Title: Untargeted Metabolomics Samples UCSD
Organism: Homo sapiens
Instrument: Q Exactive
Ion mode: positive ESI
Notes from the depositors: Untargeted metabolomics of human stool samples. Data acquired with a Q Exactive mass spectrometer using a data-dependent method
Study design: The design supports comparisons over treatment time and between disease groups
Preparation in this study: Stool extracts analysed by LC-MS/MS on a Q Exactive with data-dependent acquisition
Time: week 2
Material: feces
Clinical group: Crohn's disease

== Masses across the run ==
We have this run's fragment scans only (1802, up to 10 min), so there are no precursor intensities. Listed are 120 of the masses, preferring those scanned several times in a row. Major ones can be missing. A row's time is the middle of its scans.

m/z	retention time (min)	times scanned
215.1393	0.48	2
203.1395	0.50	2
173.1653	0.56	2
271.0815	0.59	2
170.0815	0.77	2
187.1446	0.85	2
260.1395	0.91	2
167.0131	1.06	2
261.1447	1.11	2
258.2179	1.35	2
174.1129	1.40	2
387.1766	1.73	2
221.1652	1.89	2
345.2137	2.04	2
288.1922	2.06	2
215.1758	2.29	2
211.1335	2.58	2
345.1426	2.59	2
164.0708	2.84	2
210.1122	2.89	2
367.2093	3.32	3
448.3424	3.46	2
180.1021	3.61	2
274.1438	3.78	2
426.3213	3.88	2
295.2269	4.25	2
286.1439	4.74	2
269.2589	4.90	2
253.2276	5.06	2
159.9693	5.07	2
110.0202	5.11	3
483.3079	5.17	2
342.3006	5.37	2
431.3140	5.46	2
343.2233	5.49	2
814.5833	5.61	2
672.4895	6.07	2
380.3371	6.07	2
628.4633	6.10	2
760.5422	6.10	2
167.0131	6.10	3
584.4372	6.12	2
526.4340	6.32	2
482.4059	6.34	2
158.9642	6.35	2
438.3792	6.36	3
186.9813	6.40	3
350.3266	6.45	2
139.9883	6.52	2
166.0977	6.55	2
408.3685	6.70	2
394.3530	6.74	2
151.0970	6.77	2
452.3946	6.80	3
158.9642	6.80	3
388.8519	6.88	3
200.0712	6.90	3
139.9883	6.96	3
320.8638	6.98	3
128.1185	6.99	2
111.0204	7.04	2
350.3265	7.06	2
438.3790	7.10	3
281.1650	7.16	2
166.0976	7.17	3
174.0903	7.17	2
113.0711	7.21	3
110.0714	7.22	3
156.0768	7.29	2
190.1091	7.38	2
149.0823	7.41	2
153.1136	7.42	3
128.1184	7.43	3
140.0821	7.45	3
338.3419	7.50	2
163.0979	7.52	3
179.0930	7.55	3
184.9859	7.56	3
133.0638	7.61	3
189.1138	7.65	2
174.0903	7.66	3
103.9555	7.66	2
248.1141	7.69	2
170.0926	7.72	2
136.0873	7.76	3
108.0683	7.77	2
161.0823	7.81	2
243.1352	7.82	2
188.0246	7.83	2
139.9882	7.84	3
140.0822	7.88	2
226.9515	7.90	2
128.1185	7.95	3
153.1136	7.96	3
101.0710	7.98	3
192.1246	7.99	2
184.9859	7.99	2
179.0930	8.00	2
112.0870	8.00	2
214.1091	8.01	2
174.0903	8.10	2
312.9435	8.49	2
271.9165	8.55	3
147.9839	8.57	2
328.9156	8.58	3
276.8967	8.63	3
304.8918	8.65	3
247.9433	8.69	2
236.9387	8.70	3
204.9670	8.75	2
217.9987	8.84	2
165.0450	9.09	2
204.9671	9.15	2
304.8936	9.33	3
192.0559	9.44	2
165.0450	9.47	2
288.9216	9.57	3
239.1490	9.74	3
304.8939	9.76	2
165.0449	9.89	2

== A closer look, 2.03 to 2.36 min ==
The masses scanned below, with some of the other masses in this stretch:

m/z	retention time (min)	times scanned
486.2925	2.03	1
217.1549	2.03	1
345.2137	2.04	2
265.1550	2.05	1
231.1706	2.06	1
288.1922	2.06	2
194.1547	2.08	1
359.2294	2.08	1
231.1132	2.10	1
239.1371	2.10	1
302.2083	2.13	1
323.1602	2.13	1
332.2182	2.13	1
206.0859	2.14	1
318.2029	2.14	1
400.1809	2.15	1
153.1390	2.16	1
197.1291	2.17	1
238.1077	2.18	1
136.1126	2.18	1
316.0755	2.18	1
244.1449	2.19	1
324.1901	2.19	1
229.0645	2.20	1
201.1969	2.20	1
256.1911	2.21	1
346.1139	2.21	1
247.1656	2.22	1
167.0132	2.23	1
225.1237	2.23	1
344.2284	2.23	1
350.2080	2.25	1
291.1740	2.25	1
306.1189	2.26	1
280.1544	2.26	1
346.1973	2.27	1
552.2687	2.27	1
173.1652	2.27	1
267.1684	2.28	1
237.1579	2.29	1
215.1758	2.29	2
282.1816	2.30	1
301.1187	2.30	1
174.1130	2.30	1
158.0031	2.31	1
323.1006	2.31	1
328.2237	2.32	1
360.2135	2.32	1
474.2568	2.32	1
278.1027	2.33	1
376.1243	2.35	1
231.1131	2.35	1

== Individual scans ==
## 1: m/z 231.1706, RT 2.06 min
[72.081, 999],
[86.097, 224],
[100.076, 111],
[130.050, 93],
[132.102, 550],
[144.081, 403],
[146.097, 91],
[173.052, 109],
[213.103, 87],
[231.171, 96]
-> C11H23N2O3+; most likely C11H22N2O3 as [M+H]+. No structure assigned. This scan alone may not settle the call. Confidence 0.93.
Peak assignments: 231.171 precursor | 146.097 C10H12N+ | 132.102 C6H14NO2+ | 130.050 C5H8NO3+ | 100.076 C5H10NO+ | 86.097 C5H12N+ | 72.081 C4H10N+

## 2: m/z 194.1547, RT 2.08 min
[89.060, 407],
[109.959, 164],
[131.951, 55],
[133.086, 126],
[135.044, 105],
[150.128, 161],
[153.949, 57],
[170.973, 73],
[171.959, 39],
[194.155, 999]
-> By mass alone: 150.128 C10H16N+. No confident formula. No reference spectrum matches.

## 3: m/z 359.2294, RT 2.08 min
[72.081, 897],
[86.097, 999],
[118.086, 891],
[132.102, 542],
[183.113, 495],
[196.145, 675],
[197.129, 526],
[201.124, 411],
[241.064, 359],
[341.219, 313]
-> [M+H]+ of C16H30N4O5; a weak lead is Gln-Val-Leu, CC(C)CC(NC(=O)C(NC(=O)C(N)CCC(N)=O)C(C)C)C(=O)O or something close to it. Confidence 0.51.
Candidates for C16H30N4O5 [M+H]+, with the chance of each: Gln-Val-Leu, CC(C)CC(NC(=O)C(NC(=O)C(N)CCC(N)=O)C(C)C)C(=O)O (32%) | Gln-Val-Ile, CCC(C)C(NC(=O)C(NC(=O)C(N)CCC(N)=O)C(C)C)C(=O)O (12%) | other (56%)
Peak assignments: 341.219 C16H29N4O4+ | 201.124 C9H17N2O3+ | 197.129 C10H17N2O2+ | 196.145 C10H18N3O+ | 183.113 C9H15N2O2+ | 132.102 C6H14NO2+ | 118.086 C5H12NO2+ | 86.097 C5H12N+ | 72.081 C4H10N+

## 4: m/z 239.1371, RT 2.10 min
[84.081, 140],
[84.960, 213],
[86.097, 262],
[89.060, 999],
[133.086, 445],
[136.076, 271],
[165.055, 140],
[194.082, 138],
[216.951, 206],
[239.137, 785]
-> C10H20N2NaO3+; most likely C10H20N2O3 as [M+Na]+. No structure assigned. Another ion of the same compound would help confirm this. Confidence 0.77.
Peak assignments: 239.137 precursor | 136.076 C8H10NO+ | 133.086 C6H13O3+ | 89.060 C4H9O2+ | 86.097 C5H12N+ | 84.081 C5H10N+

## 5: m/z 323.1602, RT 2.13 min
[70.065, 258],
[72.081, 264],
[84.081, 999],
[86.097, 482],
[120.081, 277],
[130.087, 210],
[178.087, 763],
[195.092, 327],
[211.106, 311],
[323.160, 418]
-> Ion formula probably C16H23N2O5+. Confidence 0.76.
Peak assignments: 323.160 precursor | 195.092 C13H11N2+ | 178.087 C10H12NO2+ | 130.087 C6H12NO2+ | 120.081 C8H10N+ | 86.097 C5H12N+ | 84.081 C5H10N+ | 72.081 C4H10N+ | 70.065 C4H8N+

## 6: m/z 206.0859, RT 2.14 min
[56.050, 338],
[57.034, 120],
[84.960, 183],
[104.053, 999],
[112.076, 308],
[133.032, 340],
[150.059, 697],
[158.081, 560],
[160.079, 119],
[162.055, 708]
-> By mass alone: 158.081 C7H12NO3+, 112.076 C6H10NO+, 57.034 C3H5O+, 56.050 C3H6N+. No confident formula. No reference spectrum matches.

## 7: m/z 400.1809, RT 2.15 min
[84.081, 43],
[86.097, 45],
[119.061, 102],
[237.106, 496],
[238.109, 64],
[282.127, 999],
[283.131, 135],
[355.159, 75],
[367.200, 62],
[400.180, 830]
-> By mass alone: 119.061 C7H7N2+. Ranked ion formulas (unconfirmed): C20H26N5O2S+, score 0.44. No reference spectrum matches.

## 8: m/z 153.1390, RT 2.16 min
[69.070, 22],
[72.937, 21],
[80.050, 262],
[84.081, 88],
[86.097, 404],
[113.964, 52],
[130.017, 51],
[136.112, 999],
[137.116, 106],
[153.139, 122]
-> Ion formula C9H17N2+; adduct and structure open. Confidence 0.98.
Peak assignments: 153.139 precursor | 136.112 C9H14N+ | 86.097 C5H12N+ | 84.081 C5H10N+ | 80.050 C5H6N+

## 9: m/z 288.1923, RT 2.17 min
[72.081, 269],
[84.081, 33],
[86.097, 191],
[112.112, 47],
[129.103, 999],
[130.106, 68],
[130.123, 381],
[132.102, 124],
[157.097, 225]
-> C13H26N3O4+; most likely C13H25N3O4 as [M+H]+. No structure assigned. Confidence 0.97. Class: Carboxylic acids and derivatives.
Candidates for C13H25N3O4 [M+H]+, with the chance of each: Gly-Val-Leu, CC(C)CC(NC(=O)C(NC(=O)CN)C(C)C)C(=O)O (32%) | Gly-Val-Ile, CCC(C)C(NC(=O)C(NC(=O)CN)C(C)C)C(=O)O (7%) | other (61%)
Peak assignments: 157.097 C7H13N2O2+ | 132.102 C6H14NO2+ | 130.123 C7H16NO+ | 129.103 C6H13N2O+ | 112.112 C7H14N+ | 86.097 C5H12N+ | 72.081 C4H10N+

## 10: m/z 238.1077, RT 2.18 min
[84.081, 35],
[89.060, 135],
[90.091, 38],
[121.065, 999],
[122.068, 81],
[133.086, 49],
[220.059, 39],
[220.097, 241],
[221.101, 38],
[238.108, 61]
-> Ion formula C12H16NO4+; adduct and structure open. Confidence 1.00.
Peak assignments: 238.108 precursor | 220.097 C12H14NO3+ | 133.086 C6H13O3+ | 121.065 C8H9O+ | 89.060 C4H9O2+

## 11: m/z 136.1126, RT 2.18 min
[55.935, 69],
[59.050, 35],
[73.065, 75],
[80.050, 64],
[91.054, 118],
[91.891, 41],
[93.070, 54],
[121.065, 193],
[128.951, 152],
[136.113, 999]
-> Losses from the precursor: C2H7N to 91.054, C4H8 to 80.050. By mass alone: 93.070 C7H9+, 91.054 C7H7+, 80.050 C5H6N+. No confident formula. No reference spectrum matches.

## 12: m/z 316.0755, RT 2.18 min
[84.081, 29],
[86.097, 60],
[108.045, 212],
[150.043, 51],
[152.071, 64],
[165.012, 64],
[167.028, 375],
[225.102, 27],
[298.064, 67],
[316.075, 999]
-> C15H14N3O3S+; most likely C15H13N3O3S as [M+H]+. No structure assigned. Confidence 0.83.
Peak assignments: 316.075 precursor | 298.064 C15H12N3O2S+ | 225.102 C14H13N2O+ | 167.028 C7H7N2OS+ | 165.012 C7H5N2OS+ | 152.071 C8H10NO2+ | 150.043 C7H6N2O2+• | 108.045 C6H6NO+

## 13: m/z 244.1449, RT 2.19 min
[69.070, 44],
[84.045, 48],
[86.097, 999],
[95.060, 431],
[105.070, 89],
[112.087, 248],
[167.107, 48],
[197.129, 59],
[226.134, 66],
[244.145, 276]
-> C14H17N3O, [M+H]+: FA 9:4 amide of histamine or an isomer (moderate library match).
Peak assignments: 244.145 precursor | 226.134 C14H16N3+ | 112.087 C5H10N3+ | 105.070 C8H9+ | 95.060 C5H7N2+ | 86.097 C5H12N+ | 84.045 C4H6NO+ | 69.070 C5H9+

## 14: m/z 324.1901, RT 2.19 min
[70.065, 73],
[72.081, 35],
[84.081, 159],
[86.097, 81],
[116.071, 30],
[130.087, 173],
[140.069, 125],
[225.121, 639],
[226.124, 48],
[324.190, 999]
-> C14H27N3NaO4+; most likely C14H27N3O4 as [M+Na]+. No structure assigned. Confidence 0.94.
Candidates for C14H27N3O4 [M+Na]+, with the chance of each: Leu-Ala-Val, CC(C)CC(N)C(=O)NC(C)C(=O)NC(C(=O)O)C(C)C (8%) | Ile-Ala-Val, CCC(C)C(N)C(=O)NC(C)C(=O)NC(C(=O)O)C(C)C (7%) | Ala-Leu-Val, CC(C)CC(NC(=O)C(C)N)C(=O)NC(C(=O)O)C(C)C (6%) | Ala-Ile-Val, CCC(C)C(NC(=O)C(C)N)C(=O)NC(C(=O)O)C(C)C (5%) | other (74%)
Peak assignments: 324.190 precursor | 225.121 C9H18N2NaO3+ | 140.069 C5H11NNaO2+ | 130.087 C6H12NO2+ | 116.071 C5H10NO2+ | 86.097 C5H12N+ | 84.081 C5H10N+ | 72.081 C4H10N+ | 70.065 C4H8N+

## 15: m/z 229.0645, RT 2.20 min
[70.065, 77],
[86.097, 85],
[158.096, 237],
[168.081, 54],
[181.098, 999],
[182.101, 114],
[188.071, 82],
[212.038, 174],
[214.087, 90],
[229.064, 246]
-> Ion formula C9H13N2O3S+; adduct and structure open. This scan alone may not settle the call. Confidence 0.97.
Peak assignments: 229.064 precursor | 212.038 C9H10NO3S+ | 181.098 C9H13N2O2+ | 70.065 C4H8N+

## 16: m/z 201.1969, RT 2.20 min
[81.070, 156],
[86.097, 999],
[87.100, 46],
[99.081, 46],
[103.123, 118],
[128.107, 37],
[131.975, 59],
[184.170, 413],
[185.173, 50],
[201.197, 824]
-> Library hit: NCCCCCNC(=O)CCCCC; C11H24N2O; [M+H]+. Isomers are not excluded.
Peak assignments: 201.197 precursor | 184.170 C11H22NO+ | 128.107 C7H14NO+ (*CNC(=O)CCCCC) | 103.123 C5H15N2+ (*NCCCCCN) | 99.081 C6H11O+ (*C(=O)CCCCC) | 86.097 C5H12N+ (*CCCCCN) | 81.070 C6H9+

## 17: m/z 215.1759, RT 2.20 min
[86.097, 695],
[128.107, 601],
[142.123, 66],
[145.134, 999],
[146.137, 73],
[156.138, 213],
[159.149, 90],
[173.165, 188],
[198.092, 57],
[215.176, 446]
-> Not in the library, but it fragments like a known compound (CCC(=O)NCCCCCNC(C)=O) offset by +14.0157 = +CH2. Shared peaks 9, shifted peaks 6. Ion C11H23N2O2+, neutral C11H22N2O2. Reads as one more CH2 (methylated form or homolog).
Peak assignments: 215.176 precursor | 173.165 C9H21N2O+ | 159.149 C8H19N2O+ | 156.138 C9H18NO+ | 145.134 C7H17N2O+ | 142.123 C8H16NO+ | 128.107 C7H14NO+ | 86.097 C5H12N+

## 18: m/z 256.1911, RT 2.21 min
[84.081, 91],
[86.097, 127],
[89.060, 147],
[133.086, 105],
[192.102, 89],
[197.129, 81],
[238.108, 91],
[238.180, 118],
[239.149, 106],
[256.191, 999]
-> Ion formula probably C14H26NO3+. Confidence 0.77.
Peak assignments: 256.191 precursor | 238.180 C14H24NO2+ | 86.097 C5H12N+ | 84.081 C5H10N+

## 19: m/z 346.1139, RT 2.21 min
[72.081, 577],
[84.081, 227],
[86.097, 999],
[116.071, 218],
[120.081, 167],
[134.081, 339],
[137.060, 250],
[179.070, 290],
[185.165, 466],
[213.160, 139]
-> By mass alone: 137.060 C8H9O2+, 134.081 C5H12NO3+, 120.081 C8H10N+, 116.071 C5H10NO2+, 86.097 C5H12N+, 84.081 C5H10N+, 72.081 C4H10N+. No confident formula. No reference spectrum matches.

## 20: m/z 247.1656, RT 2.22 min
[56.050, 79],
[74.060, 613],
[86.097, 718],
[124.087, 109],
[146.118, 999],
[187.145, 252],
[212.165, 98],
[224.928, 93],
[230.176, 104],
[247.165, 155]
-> C11H23N2O4+; most likely C11H22N2O4 as [M+H]+. No structure assigned. Confidence 0.95.
Candidates for C11H22N2O4 [M+H]+, with the chance of each: COC(=O)C(CC(C)C)NC(=O)C(N)C(C)O (in silico) (10%) | CCC(C)C(NC(=O)C(N)C(C)O)C(=O)OC (in silico) (3%) | other (87%)
Peak assignments: 247.165 precursor | 187.145 C9H19N2O2+ | 146.118 C7H16NO2+ | 86.097 C5H12N+ | 74.060 C3H8NO+ | 56.050 C3H6N+

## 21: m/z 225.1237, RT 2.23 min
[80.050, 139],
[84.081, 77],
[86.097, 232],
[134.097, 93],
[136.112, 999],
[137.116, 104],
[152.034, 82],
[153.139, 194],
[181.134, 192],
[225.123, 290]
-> Ion formula C11H17N2O3+; adduct and structure open. Confidence 0.98.
Peak assignments: 225.123 precursor | 181.134 C10H17N2O+ | 153.139 C9H17N2+ | 152.034 C7H6NO3+ | 136.112 C9H14N+ | 134.097 C9H12N+ | 86.097 C5H12N+ | 84.081 C5H10N+ | 80.050 C5H6N+

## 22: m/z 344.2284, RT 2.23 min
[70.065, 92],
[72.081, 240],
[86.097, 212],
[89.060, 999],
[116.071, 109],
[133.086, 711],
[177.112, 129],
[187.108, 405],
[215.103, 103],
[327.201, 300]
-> Ion formula C14H34NO8+; adduct and structure open. Confidence 1.00.
Peak assignments: 327.201 C14H31O8+ | 177.112 C8H17O4+ | 133.086 C6H13O3+ | 89.060 C4H9O2+

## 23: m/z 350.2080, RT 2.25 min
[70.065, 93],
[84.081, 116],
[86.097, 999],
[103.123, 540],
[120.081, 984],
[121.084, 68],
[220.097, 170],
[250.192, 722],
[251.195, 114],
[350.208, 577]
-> C18H28N3O4+; most likely C18H27N3O4 as [M+H]+. No structure assigned. Confidence 0.99.
Candidates for C18H27N3O4 [M+H]+, with the chance of each: NCCCCCNC(=O)C(Cc1ccccc1)NC(=O)CCC(=O)O (in silico) (25%) | other (75%)
Peak assignments: 350.208 precursor | 250.192 C14H24N3O+ | 220.097 C12H14NO3+ | 120.081 C8H10N+ | 103.123 C5H15N2+ | 86.097 C5H12N+ | 84.081 C5H10N+ | 70.065 C4H8N+

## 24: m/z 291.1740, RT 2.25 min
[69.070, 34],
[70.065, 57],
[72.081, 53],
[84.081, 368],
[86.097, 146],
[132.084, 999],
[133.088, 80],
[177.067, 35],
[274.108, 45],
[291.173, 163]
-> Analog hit: Met-Leu | CSCCC(N)C(=O)NC(CC(C)C)C(=O)O | [M+H]+ | delta +28.0313 | +C2H4. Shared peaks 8, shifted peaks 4. Formula C13H26N2O3S, [M+H]+. The formula is firmer than the structure.
Peak assignments: 291.173 precursor | 132.084 C6H14NS+ | 86.097 C5H12N+ | 84.081 C5H10N+ | 70.065 C4H8N+

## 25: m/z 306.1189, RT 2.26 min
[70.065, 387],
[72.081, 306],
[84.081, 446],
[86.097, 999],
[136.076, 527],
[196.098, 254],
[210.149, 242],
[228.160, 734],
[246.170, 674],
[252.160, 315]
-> Ion formula probably C12H20NO8+. Confidence 0.66.
Peak assignments: 196.098 C10H14NO3+ | 136.076 C8H10NO+ | 86.097 C5H12N+ | 84.081 C5H10N+ | 72.081 C4H10N+ | 70.065 C4H8N+

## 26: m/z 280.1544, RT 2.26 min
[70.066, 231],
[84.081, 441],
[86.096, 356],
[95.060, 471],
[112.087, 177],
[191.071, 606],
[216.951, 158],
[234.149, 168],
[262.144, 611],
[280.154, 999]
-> Ion formula C15H22NO4+; adduct and structure open. Confidence 0.96.
Peak assignments: 280.154 precursor | 262.144 C15H20NO3+ | 234.149 C14H20NO2+ | 191.071 C11H11O3+ | 86.096 C5H12N+ | 84.081 C5H10N+ | 70.066 C4H8N+

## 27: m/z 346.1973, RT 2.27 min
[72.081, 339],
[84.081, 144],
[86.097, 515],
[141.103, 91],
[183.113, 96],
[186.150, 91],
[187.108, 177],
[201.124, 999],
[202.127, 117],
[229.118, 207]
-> [M+H]+ of C15H27N3O6; a weak lead is Asp-Leu-Val, CC(C)CC(NC(=O)C(N)CC(=O)O)C(=O)NC(C(=O)O)C(C)C or something close to it. Confidence 0.52.
Candidates for C15H27N3O6 [M+H]+, with the chance of each: Asp-Leu-Val, CC(C)CC(NC(=O)C(N)CC(=O)O)C(=O)NC(C(=O)O)C(C)C (8%) | Asp-Ile-Val, CCC(C)C(NC(=O)C(N)CC(=O)O)C(=O)NC(C(=O)O)C(C)C (7%) | other (85%)
Peak assignments: 229.118 C10H17N2O4+ | 201.124 C9H17N2O3+ | 187.108 C8H15N2O3+ | 186.150 C10H20NO2+ | 183.113 C9H15N2O2+ | 141.103 C7H13N2O+ | 86.097 C5H12N+ | 84.081 C5H10N+ | 72.081 C4H10N+

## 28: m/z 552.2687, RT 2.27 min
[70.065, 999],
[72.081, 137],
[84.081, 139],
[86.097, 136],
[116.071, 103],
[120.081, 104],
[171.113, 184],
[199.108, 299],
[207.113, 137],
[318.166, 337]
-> C25H38N5O9+; most likely C25H37N5O9 as [M+H]+. No structure assigned. Confidence 0.96. Class: Polypeptides.
Candidates for C25H37N5O9 [M+H]+, with the chance of each: CC(O)C(NC(=O)C(NC(=O)C1CCCN1C(=O)C(Cc1ccccc1)NC(=O)C(N)CO)C(C)O)C(=O)O (in silico) (19%) | other (81%)
Peak assignments: 318.166 C13H24N3O6+ | 207.113 C11H15N2O2+ | 199.108 C9H15N2O3+ | 171.113 C8H15N2O2+ | 120.081 C8H10N+ | 116.071 C5H10NO2+ | 86.097 C5H12N+ | 84.081 C5H10N+ | 72.081 C4H10N+ | 70.065 C4H8N+

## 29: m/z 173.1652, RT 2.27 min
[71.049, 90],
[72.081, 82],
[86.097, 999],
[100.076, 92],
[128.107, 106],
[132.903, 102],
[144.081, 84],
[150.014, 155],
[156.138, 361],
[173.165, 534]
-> C9H21N2O+; most likely C9H20N2O as [M+H]+. No structure assigned. Confidence 0.93.
Candidates for C9H20N2O [M+H]+, with the chance of each: N-(5-aminopentyl)-2-methylpropanamide, CC(C)C(=O)NCCCCCN (6%) | N-(5-aminopentyl)butanamide, CCCC(=O)NCCCCCN (in silico) (4%) | other (90%)
Peak assignments: 173.165 precursor | 156.138 C9H18NO+ | 128.107 C7H14NO+ | 100.076 C5H10NO+ | 86.097 C5H12N+ | 72.081 C4H10N+ | 71.049 C4H7O+

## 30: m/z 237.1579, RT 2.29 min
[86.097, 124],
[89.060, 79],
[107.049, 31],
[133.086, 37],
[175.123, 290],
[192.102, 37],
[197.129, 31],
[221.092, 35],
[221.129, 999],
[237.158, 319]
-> By mass alone: 89.060 C4H9O2+, 86.097 C5H12N+. No confident formula. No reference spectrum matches.

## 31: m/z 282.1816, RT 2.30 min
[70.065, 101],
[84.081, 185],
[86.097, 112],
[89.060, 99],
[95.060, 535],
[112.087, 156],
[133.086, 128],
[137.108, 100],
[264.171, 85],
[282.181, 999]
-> C14H24N3O3+; most likely C14H23N3O3 as [M+H]+. No structure assigned. Confidence 0.79.
Peak assignments: 282.181 precursor | 264.171 C14H22N3O2+ | 137.108 C8H13N2+ | 112.087 C5H10N3+ | 95.060 C5H7N2+ | 86.097 C5H12N+ | 84.081 C5H10N+ | 70.065 C4H8N+

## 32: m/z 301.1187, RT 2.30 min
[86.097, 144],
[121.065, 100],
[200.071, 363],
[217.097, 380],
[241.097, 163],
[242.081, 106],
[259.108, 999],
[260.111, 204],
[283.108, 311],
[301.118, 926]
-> C16H17N2O4+; most likely C16H16N2O4 as [M+H]+. No structure assigned. Confidence 0.96.
Candidates for C16H16N2O4 [M+H]+, with the chance of each: CC(=O)Nc1ccc(O)c(-c2cc(NC(C)=O)ccc2O)c1 (27%) | CC(=O)Nc1cc(-c2ccc(O)c(NC(C)=O)c2)ccc1O (15%) | CC(=O)c1ccc(O)c(-c2cc(C(C)=O)c(N)c(N)c2O)c1 (5%) | other (53%)
Peak assignments: 301.118 precursor | 283.108 C16H15N2O3+ | 259.108 C14H15N2O3+ | 242.081 C14H12NO3+ | 241.097 C14H13N2O2+ | 217.097 C12H13N2O2+ | 200.071 C12H10NO2+ | 121.065 C8H9O+

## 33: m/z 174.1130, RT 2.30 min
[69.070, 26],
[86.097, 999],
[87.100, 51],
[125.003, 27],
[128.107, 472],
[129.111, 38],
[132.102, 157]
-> [M+H]+ of C8H15NO3; a weak lead is N-acetyl-l-leucine, CC(=O)NC(CC(C)C)C(=O)O or something close to it. Confidence 0.64.
Peak assignments: 132.102 C6H14NO2+ | 128.107 C7H14NO+ | 86.097 C5H12N+

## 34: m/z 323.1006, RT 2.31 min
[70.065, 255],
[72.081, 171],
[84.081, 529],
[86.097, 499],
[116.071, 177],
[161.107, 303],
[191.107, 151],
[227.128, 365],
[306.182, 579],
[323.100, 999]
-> Comes out with scan 32, and the two masses fit one molecule, C16H16N2O4, as [M+H]+ there and [M+Na]+ here. That would make the ion C16H16N2NaO4+.
Peak assignments: 323.100 precursor | 191.107 C12H15O2+ | 161.107 C10H13N2+ | 116.071 C5H10NO2+ | 84.081 C5H10N+ | 72.081 C4H10N+ | 70.065 C4H8N+

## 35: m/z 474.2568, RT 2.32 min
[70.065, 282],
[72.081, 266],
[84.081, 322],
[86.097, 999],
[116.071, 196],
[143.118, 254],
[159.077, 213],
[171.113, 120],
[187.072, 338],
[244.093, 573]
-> C20H36N5O8+; most likely C20H35N5O8 as [M+H]+. No structure assigned. Confidence 0.97. Class: Polypeptides.
Peak assignments: 244.093 C9H14N3O5+ | 187.072 C7H11N2O4+ | 171.113 C8H15N2O2+ | 159.077 C6H11N2O3+ | 143.118 C7H15N2O+ | 116.071 C5H10NO2+ | 86.097 C5H12N+ | 84.081 C5H10N+ | 72.081 C4H10N+ | 70.065 C4H8N+

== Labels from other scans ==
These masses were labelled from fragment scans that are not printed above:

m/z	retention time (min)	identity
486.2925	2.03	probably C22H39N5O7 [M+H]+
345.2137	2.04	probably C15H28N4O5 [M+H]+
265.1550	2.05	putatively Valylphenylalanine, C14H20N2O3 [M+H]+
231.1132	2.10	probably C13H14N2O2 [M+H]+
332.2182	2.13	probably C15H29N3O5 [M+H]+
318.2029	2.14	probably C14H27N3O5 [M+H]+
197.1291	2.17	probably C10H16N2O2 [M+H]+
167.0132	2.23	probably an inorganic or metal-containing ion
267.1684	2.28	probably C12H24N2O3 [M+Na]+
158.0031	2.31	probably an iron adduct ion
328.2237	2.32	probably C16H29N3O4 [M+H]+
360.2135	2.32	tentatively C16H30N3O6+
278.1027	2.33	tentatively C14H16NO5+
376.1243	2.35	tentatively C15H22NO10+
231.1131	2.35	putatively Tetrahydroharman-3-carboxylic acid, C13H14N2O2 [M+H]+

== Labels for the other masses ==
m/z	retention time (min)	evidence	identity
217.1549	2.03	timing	probably [M+H]+ of the molecule that gives 239.1371 (C10H20N2O3)
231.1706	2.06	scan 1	probably C11H22N2O3 [M+H]+
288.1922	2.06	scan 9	probably C13H25N3O4 [M+H]+
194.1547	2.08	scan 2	unknown
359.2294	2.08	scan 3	tentatively Gln-Val-Leu or an isomer, C16H30N4O5 [M+H]+
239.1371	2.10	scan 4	probably C10H20N2O3 [M+Na]+
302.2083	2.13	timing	probably [M+H]+ of the molecule that gives 324.1901 (C14H27N3O4)
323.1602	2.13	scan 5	tentatively C16H23N2O5+
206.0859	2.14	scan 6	unknown
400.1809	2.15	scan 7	unknown
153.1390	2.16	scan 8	C9H17N2+
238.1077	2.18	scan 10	C12H16NO4+
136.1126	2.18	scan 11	unknown
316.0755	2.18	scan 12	probably C15H13N3O3S [M+H]+
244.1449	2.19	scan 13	tentatively FA 9:4 amide of histamine or an isomer, C14H17N3O [M+H]+
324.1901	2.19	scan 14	probably C14H27N3O4 [M+Na]+
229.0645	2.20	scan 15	probably C9H13N2O3S+
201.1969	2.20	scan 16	putatively CCCCCC(=O)NCCCCCN, C11H24N2O [M+H]+
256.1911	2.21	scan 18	tentatively C14H26NO3+
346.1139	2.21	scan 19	unknown
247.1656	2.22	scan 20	probably C11H22N2O4 [M+H]+
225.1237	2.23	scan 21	C11H17N2O3+
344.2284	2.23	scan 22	C14H34NO8+
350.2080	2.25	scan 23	probably C18H27N3O4 [M+H]+
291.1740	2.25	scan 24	probably C13H26N2O3S [M+H]+
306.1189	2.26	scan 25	tentatively C12H20NO8+
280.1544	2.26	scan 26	C15H22NO4+
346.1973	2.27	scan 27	tentatively Asp-Leu-Val or an isomer, C15H27N3O6 [M+H]+
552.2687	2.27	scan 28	probably C25H37N5O9 [M+H]+
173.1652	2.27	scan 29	probably C9H20N2O [M+H]+
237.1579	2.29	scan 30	unknown
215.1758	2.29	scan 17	C11H23N2O2+
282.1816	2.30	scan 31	probably C14H23N3O3 [M+H]+
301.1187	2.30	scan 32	probably C16H16N2O4 [M+H]+
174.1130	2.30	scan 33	tentatively N-acetyl-l-leucine or an isomer, C8H15NO3 [M+H]+
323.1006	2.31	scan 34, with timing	probably [M+Na]+ of the molecule that gives 301.1187 (C16H16N2O4)
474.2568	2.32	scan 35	probably C20H35N5O8 [M+H]+

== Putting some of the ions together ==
- At 2.10 min, 2 masses probably come from one molecule, C10H20N2O3: 239.1371 [M+Na]+ and 217.1549 [M+H]+.
- At 2.19 min, 2 masses probably come from one molecule, C14H27N3O4: 324.1901 [M+Na]+ and 302.2083 [M+H]+.
- At 2.30 min, 2 masses probably come from one molecule, C16H16N2O4: 301.1187 [M+H]+ and 323.1006 [M+Na]+.